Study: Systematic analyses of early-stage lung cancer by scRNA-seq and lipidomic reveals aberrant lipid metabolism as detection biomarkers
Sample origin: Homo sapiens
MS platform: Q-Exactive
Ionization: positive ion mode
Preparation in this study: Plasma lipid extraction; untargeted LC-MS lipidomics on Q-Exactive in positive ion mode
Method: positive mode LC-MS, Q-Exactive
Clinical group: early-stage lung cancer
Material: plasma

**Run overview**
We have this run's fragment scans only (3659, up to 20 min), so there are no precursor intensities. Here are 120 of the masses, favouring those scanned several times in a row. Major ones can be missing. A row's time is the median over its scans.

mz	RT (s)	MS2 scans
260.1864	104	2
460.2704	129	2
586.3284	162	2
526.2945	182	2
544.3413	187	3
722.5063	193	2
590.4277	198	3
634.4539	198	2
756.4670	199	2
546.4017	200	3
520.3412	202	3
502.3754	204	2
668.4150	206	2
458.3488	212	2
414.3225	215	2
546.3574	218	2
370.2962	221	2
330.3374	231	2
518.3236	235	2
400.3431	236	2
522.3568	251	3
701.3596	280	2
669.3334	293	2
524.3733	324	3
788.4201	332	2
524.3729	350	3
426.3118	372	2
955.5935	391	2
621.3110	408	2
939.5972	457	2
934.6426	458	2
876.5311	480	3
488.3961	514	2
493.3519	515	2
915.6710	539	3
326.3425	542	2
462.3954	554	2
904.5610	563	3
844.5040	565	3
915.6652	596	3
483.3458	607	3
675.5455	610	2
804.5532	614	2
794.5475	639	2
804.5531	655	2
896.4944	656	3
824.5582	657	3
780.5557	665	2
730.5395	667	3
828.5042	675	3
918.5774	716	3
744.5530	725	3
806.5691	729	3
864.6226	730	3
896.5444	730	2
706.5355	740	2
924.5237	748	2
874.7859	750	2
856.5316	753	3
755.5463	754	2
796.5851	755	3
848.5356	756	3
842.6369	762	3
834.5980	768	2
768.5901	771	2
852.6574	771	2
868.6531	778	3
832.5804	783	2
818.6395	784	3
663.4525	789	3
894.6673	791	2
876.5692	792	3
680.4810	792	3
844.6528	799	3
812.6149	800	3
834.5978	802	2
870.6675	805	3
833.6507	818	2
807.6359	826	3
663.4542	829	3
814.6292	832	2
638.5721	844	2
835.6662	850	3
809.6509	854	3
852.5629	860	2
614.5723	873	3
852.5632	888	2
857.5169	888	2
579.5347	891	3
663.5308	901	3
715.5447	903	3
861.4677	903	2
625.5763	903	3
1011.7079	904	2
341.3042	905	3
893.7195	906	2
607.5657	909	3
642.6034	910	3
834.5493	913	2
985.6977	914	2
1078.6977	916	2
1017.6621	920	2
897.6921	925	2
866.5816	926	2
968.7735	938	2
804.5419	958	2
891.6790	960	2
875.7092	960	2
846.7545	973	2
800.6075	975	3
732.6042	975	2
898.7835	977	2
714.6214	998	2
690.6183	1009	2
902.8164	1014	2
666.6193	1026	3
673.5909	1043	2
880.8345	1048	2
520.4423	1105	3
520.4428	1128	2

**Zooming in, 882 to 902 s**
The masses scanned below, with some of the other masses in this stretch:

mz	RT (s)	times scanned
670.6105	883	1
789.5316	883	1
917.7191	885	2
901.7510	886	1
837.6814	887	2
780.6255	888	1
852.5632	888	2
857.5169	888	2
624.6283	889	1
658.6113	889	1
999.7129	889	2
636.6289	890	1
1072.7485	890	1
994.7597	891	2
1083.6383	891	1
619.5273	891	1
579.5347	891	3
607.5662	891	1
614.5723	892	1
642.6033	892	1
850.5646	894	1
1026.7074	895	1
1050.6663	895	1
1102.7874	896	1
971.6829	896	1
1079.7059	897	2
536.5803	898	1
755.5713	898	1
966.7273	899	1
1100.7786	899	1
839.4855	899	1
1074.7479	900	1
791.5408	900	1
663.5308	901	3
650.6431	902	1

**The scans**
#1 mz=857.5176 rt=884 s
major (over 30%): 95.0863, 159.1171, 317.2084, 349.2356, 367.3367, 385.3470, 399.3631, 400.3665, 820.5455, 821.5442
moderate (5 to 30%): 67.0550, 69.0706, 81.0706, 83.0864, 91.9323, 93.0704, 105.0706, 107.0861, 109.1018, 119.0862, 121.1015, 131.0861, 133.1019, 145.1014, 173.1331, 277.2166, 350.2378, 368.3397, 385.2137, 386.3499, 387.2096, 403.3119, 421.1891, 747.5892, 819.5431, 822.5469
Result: Neutral losses: HCl to 821.5442. By mass alone: 133.1019 C10H13+, 131.0861 C10H11+, 121.1015 C9H13+, 119.0862 C9H11+, 109.1018 C8H13+, 107.0861 C8H11+, 105.0706 C8H9+, 95.0863 C7H11+, 93.0704 C7H9+, 83.0864 C6H11+, 81.0706 C6H9+, 69.0706 C5H9+, 67.0550 C5H7+.

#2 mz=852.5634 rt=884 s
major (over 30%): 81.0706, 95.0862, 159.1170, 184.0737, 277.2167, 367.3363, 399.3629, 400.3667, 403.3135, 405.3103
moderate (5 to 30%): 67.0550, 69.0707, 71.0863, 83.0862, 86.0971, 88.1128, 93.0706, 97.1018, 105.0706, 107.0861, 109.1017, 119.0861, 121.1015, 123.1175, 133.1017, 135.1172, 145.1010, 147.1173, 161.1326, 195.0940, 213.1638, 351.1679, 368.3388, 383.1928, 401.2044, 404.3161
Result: By mass alone: 147.1173 C11H15+, 135.1172 C10H15+, 133.1017 C10H13+, 123.1175 C9H15+, 121.1015 C9H13+, 119.0861 C9H11+, 109.1017 C8H13+, 107.0861 C8H11+, 105.0706 C8H9+, 97.1018 C7H13+, 95.0862 C7H11+, 93.0706 C7H9+, 88.1128 C5H14N+, 86.0971 C5H12N+, 83.0862 C6H11+, 81.0706 C6H9+, 71.0863 C5H11+, 69.0707 C5H9+, 67.0550 C5H7+.

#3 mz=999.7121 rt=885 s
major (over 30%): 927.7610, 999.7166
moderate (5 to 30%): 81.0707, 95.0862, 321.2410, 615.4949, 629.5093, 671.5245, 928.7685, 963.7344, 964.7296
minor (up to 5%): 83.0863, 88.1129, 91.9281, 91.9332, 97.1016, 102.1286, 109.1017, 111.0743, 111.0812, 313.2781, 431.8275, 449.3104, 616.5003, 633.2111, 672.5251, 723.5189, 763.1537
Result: Neutral losses: HCl to 963.7344. By mass alone: 109.1017 C8H13+, 102.1286 C6H16N+, 97.1016 C7H13+, 95.0862 C7H11+, 88.1129 C5H14N+, 83.0863 C6H11+, 81.0707 C6H9+.

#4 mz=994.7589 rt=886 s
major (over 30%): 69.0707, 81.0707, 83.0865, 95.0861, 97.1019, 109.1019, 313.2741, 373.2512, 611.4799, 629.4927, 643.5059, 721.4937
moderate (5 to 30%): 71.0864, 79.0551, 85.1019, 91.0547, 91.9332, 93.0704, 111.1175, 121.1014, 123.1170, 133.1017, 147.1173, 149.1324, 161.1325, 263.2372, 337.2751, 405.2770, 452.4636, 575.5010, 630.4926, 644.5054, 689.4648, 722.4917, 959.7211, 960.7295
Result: Neutral losses: H2O + NH3 to 959.7211. By mass alone: 147.1173 C11H15+, 133.1017 C10H13+, 121.1014 C9H13+, 111.1175 C8H15+, 109.1019 C8H13+, 97.1019 C7H13+, 95.0861 C7H11+, 93.0704 C7H9+, 91.0547 C7H7+, 85.1019 C6H13+, 83.0865 C6H11+, 81.0707 C6H9+, 79.0551 C6H7+, 71.0864 C5H11+, 69.0707 C5H9+.

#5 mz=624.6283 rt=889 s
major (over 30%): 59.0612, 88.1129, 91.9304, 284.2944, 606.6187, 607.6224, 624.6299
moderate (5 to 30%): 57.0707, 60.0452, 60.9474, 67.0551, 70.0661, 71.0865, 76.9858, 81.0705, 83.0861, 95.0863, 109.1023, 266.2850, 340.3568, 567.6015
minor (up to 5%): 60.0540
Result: Likely formula C40H81NO3 ([M+H]+, ion C40H82NO3+). (p = 1.00). Likely class: Sphingolipids.
Assigned peaks: 57.0707: C4H9+; 60.0452: C2H6NO+; 67.0551: C5H7+; 70.0661: C4H8N+; 71.0865: C5H11+; 81.0705: C6H9+; 83.0861: C6H11+; 88.1129: C5H14N+; 95.0863: C7H11+; 109.1023: C8H13+; 266.2850: C18H36N+; 284.2944: C18H38NO+; 340.3568: C22H46NO+; 606.6187: C40H80NO2+ (loss of H2O); 624.6299: C40H82NO3+ precursor

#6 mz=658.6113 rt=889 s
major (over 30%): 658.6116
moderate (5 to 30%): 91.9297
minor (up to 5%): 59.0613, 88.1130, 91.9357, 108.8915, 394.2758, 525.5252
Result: The ion is C41H81NNaO3+. Another ion of the same compound would help confirm this.

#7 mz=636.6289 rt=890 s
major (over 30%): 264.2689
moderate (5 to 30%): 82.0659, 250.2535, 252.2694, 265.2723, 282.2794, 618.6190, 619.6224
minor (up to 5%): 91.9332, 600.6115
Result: Lipid: Cer 18:1;O2/23:0 (C41H81NO3, [M+H]+).
Assigned peaks: 82.0659: C5H8N+; 250.2535: C17H32N+; 252.2694: C17H34N+; 264.2689: C18H34N+; 282.2794: C18H36NO+; 600.6115: C41H78NO+ (loss of 2 H2O); 618.6190: C41H80NO2+ (loss of H2O)

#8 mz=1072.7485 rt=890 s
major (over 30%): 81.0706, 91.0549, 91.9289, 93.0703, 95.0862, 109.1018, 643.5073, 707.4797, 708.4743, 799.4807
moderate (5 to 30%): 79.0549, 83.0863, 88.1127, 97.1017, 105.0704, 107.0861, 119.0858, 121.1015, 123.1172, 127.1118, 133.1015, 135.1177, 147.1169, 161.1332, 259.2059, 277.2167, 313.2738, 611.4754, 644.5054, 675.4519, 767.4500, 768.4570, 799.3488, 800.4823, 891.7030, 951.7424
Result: By mass alone: 161.1332 C12H17+, 135.1177 C10H15+, 133.1015 C10H13+, 123.1172 C9H15+, 121.1015 C9H13+, 119.0858 C9H11+, 109.1018 C8H13+, 107.0861 C8H11+, 105.0704 C8H9+, 97.1017 C7H13+, 95.0862 C7H11+, 93.0703 C7H9+, 91.0549 C7H7+, 88.1127 C5H14N+, 83.0863 C6H11+, 81.0706 C6H9+, 79.0549 C6H7+. Often a marker: 91.0549 (benzyl or tropylium); isomers are possible.

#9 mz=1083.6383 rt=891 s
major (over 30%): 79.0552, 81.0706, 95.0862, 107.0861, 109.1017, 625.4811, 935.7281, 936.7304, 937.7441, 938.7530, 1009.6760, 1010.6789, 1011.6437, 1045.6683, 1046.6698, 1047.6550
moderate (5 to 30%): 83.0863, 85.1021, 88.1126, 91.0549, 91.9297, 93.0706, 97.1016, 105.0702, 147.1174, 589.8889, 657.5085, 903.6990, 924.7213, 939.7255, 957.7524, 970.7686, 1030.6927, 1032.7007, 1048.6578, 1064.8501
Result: By mass alone: 147.1174 C11H15+, 109.1017 C8H13+, 107.0861 C8H11+, 105.0702 C8H9+, 97.1016 C7H13+, 95.0862 C7H11+, 93.0706 C7H9+, 91.0549 C7H7+, 88.1126 C5H14N+, 85.1021 C6H13+, 83.0863 C6H11+, 81.0706 C6H9+, 79.0552 C6H7+.

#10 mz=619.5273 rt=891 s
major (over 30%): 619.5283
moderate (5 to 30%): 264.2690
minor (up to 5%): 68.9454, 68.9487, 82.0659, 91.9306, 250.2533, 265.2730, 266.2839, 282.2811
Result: The ion is C37H72NaO5+. Another ion of the same compound would help confirm this.

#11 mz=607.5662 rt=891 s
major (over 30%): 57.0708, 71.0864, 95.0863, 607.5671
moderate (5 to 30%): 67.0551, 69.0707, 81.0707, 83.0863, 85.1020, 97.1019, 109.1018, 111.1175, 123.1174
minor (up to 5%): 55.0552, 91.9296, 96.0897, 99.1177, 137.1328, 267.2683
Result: Likely formula C39H76O5 ([M+H-H2O]+, ion C39H75O4+). (p = 0.88). Likely class: Glycerolipids.
Assigned peaks: 55.0552: C4H7+; 57.0708: C4H9+; 67.0551: C5H7+; 69.0707: C5H9+; 71.0864: C5H11+; 81.0707: C6H9+; 83.0863: C6H11+; 85.1020: C6H13+; 95.0863: C7H11+; 97.1019: C7H13+; 99.1177: C7H15+; 109.1018: C8H13+; 111.1175: C8H15+; 123.1174: C9H15+; 137.1328: C10H17+; 267.2683: C18H35O+; 607.5671: C39H75O4+ precursor

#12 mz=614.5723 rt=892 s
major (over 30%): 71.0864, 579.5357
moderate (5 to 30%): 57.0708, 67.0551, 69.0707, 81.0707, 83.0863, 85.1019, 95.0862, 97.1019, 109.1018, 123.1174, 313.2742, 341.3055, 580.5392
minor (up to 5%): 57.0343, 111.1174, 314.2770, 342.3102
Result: diacylglycerol; DG 16:0_18:0; C37H72O5; [M+NH4]+.
Assigned peaks: 57.0708: C4H9+; 67.0551: C5H7+; 69.0707: C5H9+; 71.0864: C5H11+; 81.0707: C6H9+; 83.0863: C6H11+; 85.1019: C6H13+; 95.0862: C7H11+; 97.1019: C7H13+; 109.1018: C8H13+; 123.1174: C9H15+; 313.2742: C19H37O3+; 341.3055: C21H41O3+; 579.5357: C37H71O4+ (loss of H2O + NH3)

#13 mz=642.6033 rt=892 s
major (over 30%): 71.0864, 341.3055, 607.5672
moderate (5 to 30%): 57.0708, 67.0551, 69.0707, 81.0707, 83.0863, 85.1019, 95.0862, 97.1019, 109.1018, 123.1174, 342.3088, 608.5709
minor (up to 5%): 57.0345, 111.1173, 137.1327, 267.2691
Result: Appears at about the same time as scan 11, and together they fit one molecule, C39H76O5, as [M+H-H2O]+ there and [M+NH4]+ here. The fragments point to diacylglycerol: DG 18:0_18:0, C39H76O5, [M+NH4]+.
Assigned peaks: 57.0708: C4H9+; 67.0551: C5H7+; 69.0707: C5H9+; 71.0864: C5H11+; 81.0707: C6H9+; 83.0863: C6H11+; 85.1019: C6H13+; 95.0862: C7H11+; 97.1019: C7H13+; 109.1018: C8H13+; 111.1173: C8H15+; 123.1174: C9H15+; 267.2691: C18H35O+; 341.3055: C21H41O3+; 607.5672: C39H75O4+ (loss of H2O + NH3)

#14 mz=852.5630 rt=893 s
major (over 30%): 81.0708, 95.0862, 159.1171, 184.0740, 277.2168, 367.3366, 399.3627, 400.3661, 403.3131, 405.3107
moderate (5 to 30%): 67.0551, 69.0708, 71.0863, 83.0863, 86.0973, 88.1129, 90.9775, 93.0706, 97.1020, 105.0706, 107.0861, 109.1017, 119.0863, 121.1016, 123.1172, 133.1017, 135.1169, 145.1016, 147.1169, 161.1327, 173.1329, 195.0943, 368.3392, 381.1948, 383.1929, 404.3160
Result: By mass alone: 145.1016 C11H13+, 133.1017 C10H13+, 123.1172 C9H15+, 121.1016 C9H13+, 119.0863 C9H11+, 109.1017 C8H13+, 107.0861 C8H11+, 105.0706 C8H9+, 97.1020 C7H13+, 95.0862 C7H11+, 93.0706 C7H9+, 88.1129 C5H14N+, 86.0973 C5H12N+, 83.0863 C6H11+, 81.0708 C6H9+, 71.0863 C5H11+, 69.0708 C5H9+, 67.0551 C5H7+.

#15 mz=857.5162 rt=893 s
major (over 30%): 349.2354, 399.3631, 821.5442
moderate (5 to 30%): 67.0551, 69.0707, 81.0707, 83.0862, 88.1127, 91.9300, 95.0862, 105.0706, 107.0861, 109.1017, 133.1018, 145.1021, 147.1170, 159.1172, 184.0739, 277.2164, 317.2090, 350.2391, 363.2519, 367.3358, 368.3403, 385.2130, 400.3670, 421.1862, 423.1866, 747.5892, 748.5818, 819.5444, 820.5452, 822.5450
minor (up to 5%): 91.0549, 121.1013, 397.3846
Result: Neutral losses: HCl to 821.5442. By mass alone: 145.1021 C11H13+, 133.1018 C10H13+, 109.1017 C8H13+, 107.0861 C8H11+, 105.0706 C8H9+, 95.0862 C7H11+, 88.1127 C5H14N+, 83.0862 C6H11+, 81.0707 C6H9+, 69.0707 C5H9+, 67.0551 C5H7+.

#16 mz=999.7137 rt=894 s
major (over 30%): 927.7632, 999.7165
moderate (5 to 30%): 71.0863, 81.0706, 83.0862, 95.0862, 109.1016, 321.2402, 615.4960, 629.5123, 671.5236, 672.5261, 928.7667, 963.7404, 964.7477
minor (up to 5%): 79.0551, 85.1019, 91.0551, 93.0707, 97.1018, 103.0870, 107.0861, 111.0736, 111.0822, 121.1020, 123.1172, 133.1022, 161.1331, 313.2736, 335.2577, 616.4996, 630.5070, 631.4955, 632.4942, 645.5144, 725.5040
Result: Neutral losses: HCl to 963.7404. By mass alone: 123.1172 C9H15+, 121.1020 C9H13+, 111.0822 C7H11O+, 109.1016 C8H13+, 107.0861 C8H11+, 97.1018 C7H13+, 95.0862 C7H11+, 93.0707 C7H9+, 91.0551 C7H7+, 85.1019 C6H13+, 83.0862 C6H11+, 81.0706 C6H9+, 79.0551 C6H7+, 71.0863 C5H11+.

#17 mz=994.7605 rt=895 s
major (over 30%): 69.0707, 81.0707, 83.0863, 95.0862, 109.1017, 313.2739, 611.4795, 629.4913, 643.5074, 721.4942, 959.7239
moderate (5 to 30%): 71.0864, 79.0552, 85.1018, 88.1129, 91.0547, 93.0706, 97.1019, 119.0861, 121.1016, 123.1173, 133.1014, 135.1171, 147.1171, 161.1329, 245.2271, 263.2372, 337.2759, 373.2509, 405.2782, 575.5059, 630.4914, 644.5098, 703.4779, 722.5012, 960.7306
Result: Neutral losses: H2O + NH3 to 959.7239. By mass alone: 123.1173 C9H15+, 121.1016 C9H13+, 119.0861 C9H11+, 109.1017 C8H13+, 97.1019 C7H13+, 95.0862 C7H11+, 93.0706 C7H9+, 91.0547 C7H7+, 88.1129 C5H14N+, 85.1018 C6H13+, 83.0863 C6H11+, 81.0707 C6H9+, 79.0552 C6H7+, 71.0864 C5H11+, 69.0707 C5H9+.

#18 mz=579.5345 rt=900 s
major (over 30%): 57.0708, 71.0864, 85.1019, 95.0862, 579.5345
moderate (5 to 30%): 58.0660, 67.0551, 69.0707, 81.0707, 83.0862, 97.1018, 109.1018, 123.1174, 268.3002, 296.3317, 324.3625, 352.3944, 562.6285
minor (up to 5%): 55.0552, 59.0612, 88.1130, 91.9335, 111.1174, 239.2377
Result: Elutes with scan 12, and the two masses fit one molecule, C37H72O5, as [M+NH4]+ there and [M+H-H2O]+ here. So this ion is probably C37H71O4+.
Assigned peaks: 55.0552: C4H7+; 57.0708: C4H9+; 67.0551: C5H7+; 69.0707: C5H9+; 71.0864: C5H11+; 81.0707: C6H9+; 83.0862: C6H11+; 85.1019: C6H13+; 95.0862: C7H11+; 97.1018: C7H13+; 109.1018: C8H13+; 111.1174: C8H15+; 123.1174: C9H15+; 239.2377: C16H31O+; 579.5345: C37H71O4+ precursor

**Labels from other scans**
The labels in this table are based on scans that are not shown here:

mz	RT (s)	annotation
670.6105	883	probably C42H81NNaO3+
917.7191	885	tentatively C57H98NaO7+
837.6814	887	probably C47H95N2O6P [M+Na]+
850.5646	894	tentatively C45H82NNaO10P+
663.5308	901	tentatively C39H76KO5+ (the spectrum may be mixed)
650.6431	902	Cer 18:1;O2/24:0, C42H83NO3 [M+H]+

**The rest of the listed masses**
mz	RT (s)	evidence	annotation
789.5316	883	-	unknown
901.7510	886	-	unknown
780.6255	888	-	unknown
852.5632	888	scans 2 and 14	unknown
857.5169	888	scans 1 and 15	unknown
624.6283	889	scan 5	probably C40H81NO3 [M+H]+
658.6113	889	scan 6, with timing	probably [M+Na]+ of the molecule that gives 636.6289 (Cer 18:1;O2/23:0)
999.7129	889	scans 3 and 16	unknown
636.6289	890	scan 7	Cer 18:1;O2/23:0, C41H81NO3 [M+H]+
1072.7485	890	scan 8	unknown
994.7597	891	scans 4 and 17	unknown
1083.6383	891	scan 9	unknown
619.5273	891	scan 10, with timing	probably [M+Na]+ of the molecule that gives 614.5723 (DG 16:0_18:0)
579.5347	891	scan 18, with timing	probably [M+H-H2O]+ of the molecule that gives 614.5723 (DG 16:0_18:0)
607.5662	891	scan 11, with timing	probably [M+H-H2O]+ of the molecule that gives 642.6033 (DG 18:0_18:0)
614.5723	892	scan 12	DG 16:0_18:0, C37H72O5 [M+NH4]+
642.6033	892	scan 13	DG 18:0_18:0, C39H76O5 [M+NH4]+
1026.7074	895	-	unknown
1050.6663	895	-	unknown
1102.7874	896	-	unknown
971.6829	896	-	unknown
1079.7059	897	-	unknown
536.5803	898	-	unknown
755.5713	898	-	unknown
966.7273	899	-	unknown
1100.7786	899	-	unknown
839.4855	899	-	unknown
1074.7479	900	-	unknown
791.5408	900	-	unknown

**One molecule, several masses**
- At 890 s, 2 masses probably come from one molecule, Cer 18:1;O2/23:0 (C41H81NO3): 636.6289 [M+H]+ and 658.6113 [M+Na]+.
- At 892 s, 3 masses probably come from one molecule, DG 16:0_18:0 (C37H72O5): 614.5723 [M+NH4]+, 619.5273 [M+Na]+ and 579.5347 [M+H-H2O]+.
- At 892 s, 2 masses probably come from one molecule, DG 18:0_18:0 (C39H76O5): 642.6033 [M+NH4]+ and 607.5662 [M+H-H2O]+.